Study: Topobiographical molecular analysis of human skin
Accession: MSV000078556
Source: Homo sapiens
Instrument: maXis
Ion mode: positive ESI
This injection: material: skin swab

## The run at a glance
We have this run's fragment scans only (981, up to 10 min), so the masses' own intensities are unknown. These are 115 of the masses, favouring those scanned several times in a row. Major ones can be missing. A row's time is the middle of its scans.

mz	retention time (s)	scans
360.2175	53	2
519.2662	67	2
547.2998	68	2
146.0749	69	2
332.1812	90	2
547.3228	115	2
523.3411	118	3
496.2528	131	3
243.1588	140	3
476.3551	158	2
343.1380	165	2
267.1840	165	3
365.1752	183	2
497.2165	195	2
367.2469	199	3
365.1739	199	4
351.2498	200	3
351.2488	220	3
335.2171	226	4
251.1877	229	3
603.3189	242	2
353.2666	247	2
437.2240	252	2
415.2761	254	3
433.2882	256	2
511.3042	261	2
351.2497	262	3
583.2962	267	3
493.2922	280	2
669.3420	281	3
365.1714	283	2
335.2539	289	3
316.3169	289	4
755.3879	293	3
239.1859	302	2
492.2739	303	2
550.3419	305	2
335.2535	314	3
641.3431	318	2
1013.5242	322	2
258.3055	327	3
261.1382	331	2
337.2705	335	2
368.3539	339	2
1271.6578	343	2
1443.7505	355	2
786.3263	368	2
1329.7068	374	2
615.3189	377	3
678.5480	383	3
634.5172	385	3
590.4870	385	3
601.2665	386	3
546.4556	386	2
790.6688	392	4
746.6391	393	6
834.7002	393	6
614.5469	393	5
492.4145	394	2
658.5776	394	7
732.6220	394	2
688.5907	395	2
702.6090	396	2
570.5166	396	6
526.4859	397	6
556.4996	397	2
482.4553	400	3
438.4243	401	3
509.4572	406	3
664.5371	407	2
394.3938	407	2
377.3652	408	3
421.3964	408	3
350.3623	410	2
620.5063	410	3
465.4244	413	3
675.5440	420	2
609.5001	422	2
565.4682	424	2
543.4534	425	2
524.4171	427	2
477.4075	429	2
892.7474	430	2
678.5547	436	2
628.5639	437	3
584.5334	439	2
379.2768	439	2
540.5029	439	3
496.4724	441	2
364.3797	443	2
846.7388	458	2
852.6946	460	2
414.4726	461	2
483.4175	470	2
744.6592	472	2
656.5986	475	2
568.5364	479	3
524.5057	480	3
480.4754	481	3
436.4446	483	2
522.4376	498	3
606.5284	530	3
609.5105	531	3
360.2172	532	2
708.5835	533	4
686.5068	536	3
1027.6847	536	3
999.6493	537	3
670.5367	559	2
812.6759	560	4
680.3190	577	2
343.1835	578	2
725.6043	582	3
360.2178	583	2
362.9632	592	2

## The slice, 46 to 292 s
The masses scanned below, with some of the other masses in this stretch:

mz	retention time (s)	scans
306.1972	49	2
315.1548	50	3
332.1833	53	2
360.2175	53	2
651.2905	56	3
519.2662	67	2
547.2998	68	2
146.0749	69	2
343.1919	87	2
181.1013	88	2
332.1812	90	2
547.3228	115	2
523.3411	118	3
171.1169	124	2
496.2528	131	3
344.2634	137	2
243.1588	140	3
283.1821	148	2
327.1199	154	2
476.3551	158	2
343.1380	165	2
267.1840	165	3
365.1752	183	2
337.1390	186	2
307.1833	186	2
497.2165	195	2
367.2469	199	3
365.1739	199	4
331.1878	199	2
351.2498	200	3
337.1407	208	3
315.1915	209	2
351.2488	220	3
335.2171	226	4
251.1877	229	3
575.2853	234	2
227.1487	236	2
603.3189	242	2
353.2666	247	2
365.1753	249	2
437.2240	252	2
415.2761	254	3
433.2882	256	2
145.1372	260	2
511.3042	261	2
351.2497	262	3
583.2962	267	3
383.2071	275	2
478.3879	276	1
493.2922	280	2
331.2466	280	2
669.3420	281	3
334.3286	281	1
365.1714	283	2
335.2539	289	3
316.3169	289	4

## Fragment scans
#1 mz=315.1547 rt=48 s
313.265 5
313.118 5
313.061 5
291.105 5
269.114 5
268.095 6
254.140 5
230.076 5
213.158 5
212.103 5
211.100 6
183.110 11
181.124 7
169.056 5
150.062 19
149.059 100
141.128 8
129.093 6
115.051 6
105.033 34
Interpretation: Ion formula probably C17H24NaO4+. Estimated probability 0.54.
Chance of each structure for C17H24O4 [M+Na]+: 2-octanoyloxyethyl benzoate, CCCCCCCC(=O)OCCOC(=O)c1ccccc1 0.19; 2-(2-ethylhexanoyloxy)ethyl benzoate, CCCCC(CC)C(=O)OCCOC(=O)c1ccccc1 0.05; not listed 0.76
Peaks: m/z 269.114 C15H18NaO3+ (loss of C2H6O); m/z 149.059 C9H9O2+; m/z 141.128 C9H17O+; m/z 105.033 C7H5O+

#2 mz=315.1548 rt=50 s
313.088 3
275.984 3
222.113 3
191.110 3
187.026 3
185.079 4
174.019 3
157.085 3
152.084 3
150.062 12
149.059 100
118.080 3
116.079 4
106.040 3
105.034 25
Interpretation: Ion formula probably C19H23O4+. Estimated probability 0.58.
Peaks: m/z 149.059 C9H9O2+; m/z 105.034 C7H5O+

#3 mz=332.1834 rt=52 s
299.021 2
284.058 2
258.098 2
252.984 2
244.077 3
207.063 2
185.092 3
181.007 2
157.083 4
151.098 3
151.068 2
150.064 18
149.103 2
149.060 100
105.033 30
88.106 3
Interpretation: Ion formula probably C19H26NO4+. This scan alone may not settle the call. Estimated probability 0.70.
Peaks: m/z 149.060 C9H9O2+; m/z 105.033 C7H5O+

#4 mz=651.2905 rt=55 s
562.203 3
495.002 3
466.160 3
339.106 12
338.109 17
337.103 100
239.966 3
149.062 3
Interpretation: Ion formula probably C38H44NaO8+. This ion alone may not settle the call. Estimated probability 0.57.

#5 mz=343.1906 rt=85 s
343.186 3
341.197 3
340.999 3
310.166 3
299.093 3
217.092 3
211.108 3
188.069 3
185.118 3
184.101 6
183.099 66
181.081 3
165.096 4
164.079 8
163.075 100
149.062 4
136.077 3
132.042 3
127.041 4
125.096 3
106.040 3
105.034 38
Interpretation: Ion formula probably C21H27O4+. Estimated probability 0.88.
Peaks: m/z 343.186 precursor; m/z 183.099 C10H15O3+; m/z 163.075 C10H11O2+; m/z 105.034 C7H5O+

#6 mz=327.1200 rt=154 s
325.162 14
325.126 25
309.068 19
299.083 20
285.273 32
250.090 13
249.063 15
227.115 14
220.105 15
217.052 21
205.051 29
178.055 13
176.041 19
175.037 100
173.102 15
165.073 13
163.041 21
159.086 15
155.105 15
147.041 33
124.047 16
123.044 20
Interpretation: Ion formula probably C19H19O5+. This scan alone may not settle the call.

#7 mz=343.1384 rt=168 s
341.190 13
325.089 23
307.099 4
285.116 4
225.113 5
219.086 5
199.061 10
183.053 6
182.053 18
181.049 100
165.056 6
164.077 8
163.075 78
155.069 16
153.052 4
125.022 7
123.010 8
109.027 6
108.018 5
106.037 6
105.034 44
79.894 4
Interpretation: Ion formula probably C17H19N4O4+. This scan alone may not settle the call. Estimated probability 0.75.
Peaks: m/z 219.086 C10H11N4O2+; m/z 199.061 C10H7N4O+; m/z 163.075 C10H11O2+; m/z 155.069 C8H11O3+; m/z 125.022 C6H5O3+; m/z 109.027 C6H5O2+; m/z 108.018 C4H2N3O+; m/z 105.034 C7H5O+

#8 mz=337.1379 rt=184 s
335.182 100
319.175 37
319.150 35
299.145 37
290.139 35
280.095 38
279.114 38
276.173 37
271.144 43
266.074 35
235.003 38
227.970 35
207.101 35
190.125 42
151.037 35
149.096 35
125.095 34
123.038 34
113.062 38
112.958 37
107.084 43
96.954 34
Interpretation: Ion formula probably C19H22NaO4+. This ion alone may not settle the call.

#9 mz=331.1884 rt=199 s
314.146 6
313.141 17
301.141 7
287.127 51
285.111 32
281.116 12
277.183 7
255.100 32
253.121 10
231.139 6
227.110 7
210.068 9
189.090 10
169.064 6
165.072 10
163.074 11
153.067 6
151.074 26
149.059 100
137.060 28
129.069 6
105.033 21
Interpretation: Ion formula probably C20H27O4+. This scan alone may not settle the call. Estimated probability 0.67.
Peaks: m/z 301.141 C18H21O4+ (loss of C2H6); m/z 287.127 C17H19O4+ (loss of C3H8); m/z 253.121 C17H17O2+; m/z 231.139 C15H19O2+; m/z 189.090 C12H13O2+; m/z 169.064 C12H9O+; m/z 163.074 C10H11O2+; m/z 151.074 C9H11O2+; m/z 149.059 C9H9O2+; m/z 137.060 C8H9O2+; m/z 129.069 C10H9+; m/z 105.033 C7H5O+

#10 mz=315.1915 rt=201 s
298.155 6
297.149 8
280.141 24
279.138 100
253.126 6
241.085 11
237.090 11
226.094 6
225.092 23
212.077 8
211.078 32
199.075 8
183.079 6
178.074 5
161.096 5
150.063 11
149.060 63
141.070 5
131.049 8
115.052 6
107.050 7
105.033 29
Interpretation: Reads as calcium adduct ion (CaC12H32N2O3Na+). Estimated probability 0.53.

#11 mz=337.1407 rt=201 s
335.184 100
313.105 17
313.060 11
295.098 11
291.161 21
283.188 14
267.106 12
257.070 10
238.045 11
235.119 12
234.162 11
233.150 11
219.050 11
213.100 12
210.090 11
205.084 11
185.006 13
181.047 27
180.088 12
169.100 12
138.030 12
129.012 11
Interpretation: Ion formula probably C19H22NaO4+. This ion alone may not settle the call.

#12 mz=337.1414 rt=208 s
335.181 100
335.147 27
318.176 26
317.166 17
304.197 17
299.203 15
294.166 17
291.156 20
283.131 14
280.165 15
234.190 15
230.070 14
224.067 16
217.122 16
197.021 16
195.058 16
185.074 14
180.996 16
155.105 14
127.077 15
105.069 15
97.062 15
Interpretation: Ion formula probably C19H22NaO4+. This ion alone may not settle the call.

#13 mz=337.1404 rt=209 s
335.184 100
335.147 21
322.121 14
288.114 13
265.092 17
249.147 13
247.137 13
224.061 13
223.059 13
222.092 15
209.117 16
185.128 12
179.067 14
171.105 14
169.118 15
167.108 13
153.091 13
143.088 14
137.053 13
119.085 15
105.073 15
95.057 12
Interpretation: Ion formula probably C19H22NaO4+. This ion alone may not settle the call.

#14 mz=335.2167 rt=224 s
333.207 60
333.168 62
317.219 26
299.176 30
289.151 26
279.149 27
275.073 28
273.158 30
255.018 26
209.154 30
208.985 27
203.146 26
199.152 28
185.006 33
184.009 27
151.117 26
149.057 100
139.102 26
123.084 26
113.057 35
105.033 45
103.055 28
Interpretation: Ion formula probably C18H32NaO4+. This ion alone may not settle the call.

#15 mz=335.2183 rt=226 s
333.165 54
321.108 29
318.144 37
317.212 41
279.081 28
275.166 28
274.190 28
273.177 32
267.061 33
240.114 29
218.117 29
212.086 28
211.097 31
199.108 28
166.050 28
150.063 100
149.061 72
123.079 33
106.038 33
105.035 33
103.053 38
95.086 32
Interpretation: Ion formula probably C20H31O4+. This scan alone may not settle the call.

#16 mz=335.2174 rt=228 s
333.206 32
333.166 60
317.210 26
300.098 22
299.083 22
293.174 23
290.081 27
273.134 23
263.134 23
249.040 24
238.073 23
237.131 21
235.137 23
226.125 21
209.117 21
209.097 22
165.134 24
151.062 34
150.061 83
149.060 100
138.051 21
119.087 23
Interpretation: Ion formula probably C20H31O4+. This scan alone may not settle the call.

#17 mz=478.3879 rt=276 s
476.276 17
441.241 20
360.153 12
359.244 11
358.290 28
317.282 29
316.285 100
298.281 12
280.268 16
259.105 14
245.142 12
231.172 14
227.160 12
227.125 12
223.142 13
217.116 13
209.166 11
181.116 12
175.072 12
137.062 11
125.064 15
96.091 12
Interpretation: Ion formula probably C29H52NO4+.

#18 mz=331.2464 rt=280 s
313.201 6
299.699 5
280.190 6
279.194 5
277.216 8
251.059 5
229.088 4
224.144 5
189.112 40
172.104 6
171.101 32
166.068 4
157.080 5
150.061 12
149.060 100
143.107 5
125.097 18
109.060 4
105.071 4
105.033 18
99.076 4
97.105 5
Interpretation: [M+H]+ of C18H34O5; best candidate, uncertain: 9-(9-hydroxynonoxy)-9-oxononanoic acid, O=C(O)CCCCCCCC(=O)OCCCCCCCCCO. Estimated probability 0.59.
Chance of each structure for C18H34O5 [M+H]+: 9-(9-hydroxynonoxy)-9-oxononanoic acid, O=C(O)CCCCCCCC(=O)OCCCCCCCCCO 0.59; not listed 0.41
Peaks: m/z 279.194 C17H27O3+; m/z 277.216 C18H29O2+ (loss of 3 H2O); m/z 189.112 C9H17O4+; m/z 171.101 C9H15O3+; m/z 149.060 C9H9O2+; m/z 143.107 C8H15O2+; m/z 125.097 C8H13O+; m/z 105.033 C7H5O+

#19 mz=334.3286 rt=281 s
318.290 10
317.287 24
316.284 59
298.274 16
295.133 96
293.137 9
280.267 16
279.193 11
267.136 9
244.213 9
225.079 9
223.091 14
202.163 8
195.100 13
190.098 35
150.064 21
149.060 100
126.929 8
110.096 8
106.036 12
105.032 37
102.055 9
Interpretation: Ion formula probably C19H44NO3+. This ion alone may not settle the call. Much of the strong signal is not assigned to this ion.

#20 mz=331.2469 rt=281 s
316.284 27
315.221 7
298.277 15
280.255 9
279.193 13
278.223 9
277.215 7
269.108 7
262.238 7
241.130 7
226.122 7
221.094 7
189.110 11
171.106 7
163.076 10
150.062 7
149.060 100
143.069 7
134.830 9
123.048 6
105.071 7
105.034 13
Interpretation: [M+H]+ of C18H34O5; best candidate, uncertain: 9-(9-hydroxynonoxy)-9-oxononanoic acid, O=C(O)CCCCCCCC(=O)OCCCCCCCCCO. This scan alone may not settle the call. Estimated probability 0.58.
Chance of each structure for C18H34O5 [M+H]+: 9-(9-hydroxynonoxy)-9-oxononanoic acid, O=C(O)CCCCCCCC(=O)OCCCCCCCCCO 0.58; not listed 0.42
Peaks: m/z 279.193 C17H27O3+; m/z 277.215 C18H29O2+ (loss of 3 H2O); m/z 189.110 C9H17O4+; m/z 163.076 C10H11O2+; m/z 149.060 C9H9O2+; m/z 143.069 C7H11O3+; m/z 105.034 C7H5O+

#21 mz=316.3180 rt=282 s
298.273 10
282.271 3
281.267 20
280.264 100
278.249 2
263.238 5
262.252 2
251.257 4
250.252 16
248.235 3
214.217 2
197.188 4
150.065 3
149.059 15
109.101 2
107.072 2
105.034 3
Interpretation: Ion formula probably C19H42NO2+. This scan alone may not settle the call. Much of the strong signal is not assigned to this ion.

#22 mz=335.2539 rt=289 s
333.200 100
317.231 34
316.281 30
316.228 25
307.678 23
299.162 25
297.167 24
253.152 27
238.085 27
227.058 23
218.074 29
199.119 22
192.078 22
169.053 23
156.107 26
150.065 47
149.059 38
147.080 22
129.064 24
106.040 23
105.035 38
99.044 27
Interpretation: Ion formula probably C19H36NaO3+. This ion alone may not settle the call.

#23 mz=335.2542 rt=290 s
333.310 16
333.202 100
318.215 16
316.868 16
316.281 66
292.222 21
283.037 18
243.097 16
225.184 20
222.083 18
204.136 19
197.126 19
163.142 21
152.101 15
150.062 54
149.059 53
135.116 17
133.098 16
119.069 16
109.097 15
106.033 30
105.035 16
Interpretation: Ion formula probably C19H36NaO3+. This ion alone may not settle the call. Much of the strong signal is not assigned to this ion.

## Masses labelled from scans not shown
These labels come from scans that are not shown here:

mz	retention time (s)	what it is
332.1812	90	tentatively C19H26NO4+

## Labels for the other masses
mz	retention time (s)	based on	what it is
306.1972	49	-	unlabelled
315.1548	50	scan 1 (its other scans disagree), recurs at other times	tentatively C17H24NaO4+ (perhaps background, or a peak's tail)
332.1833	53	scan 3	tentatively C19H26NO4+
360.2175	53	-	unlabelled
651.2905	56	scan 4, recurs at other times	tentatively C38H44NaO8+ (perhaps background, or a peak's tail)
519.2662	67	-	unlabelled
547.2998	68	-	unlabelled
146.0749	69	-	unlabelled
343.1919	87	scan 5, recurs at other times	tentatively C21H27O4+ (perhaps background, or a peak's tail)
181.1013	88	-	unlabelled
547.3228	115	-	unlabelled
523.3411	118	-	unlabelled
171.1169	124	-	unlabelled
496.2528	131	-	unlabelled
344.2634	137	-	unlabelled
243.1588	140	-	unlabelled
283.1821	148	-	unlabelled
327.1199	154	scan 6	tentatively C19H19O5+
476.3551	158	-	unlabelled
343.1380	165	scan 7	tentatively C17H19N4O4+
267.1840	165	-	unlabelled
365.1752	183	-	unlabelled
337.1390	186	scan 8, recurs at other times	tentatively C19H22NaO4+ (perhaps background, or a peak's tail)
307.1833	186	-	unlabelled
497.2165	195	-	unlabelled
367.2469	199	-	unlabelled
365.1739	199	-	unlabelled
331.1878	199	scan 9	tentatively C20H27O4+
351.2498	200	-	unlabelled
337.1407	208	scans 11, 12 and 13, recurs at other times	tentatively C19H22NaO4+ (perhaps background, or a peak's tail)
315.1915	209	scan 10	probably a calcium adduct ion
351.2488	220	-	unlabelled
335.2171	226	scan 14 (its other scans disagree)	tentatively C18H32NaO4+
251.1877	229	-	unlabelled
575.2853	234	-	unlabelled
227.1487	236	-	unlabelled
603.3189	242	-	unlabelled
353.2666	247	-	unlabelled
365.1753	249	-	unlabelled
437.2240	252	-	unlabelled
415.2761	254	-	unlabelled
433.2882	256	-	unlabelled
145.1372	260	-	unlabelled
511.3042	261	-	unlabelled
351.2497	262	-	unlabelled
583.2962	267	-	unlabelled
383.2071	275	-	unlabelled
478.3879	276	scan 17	tentatively C29H52NO4+
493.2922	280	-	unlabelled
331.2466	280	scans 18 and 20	tentatively 9-(9-hydroxynonoxy)-9-oxononanoic acid, C18H34O5 [M+H]+
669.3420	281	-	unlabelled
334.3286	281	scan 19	tentatively C19H44NO3+ (the spectrum may be mixed)
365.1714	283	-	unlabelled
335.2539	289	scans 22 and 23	tentatively C19H36NaO3+
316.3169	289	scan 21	tentatively C19H42NO2+ (the spectrum may be mixed)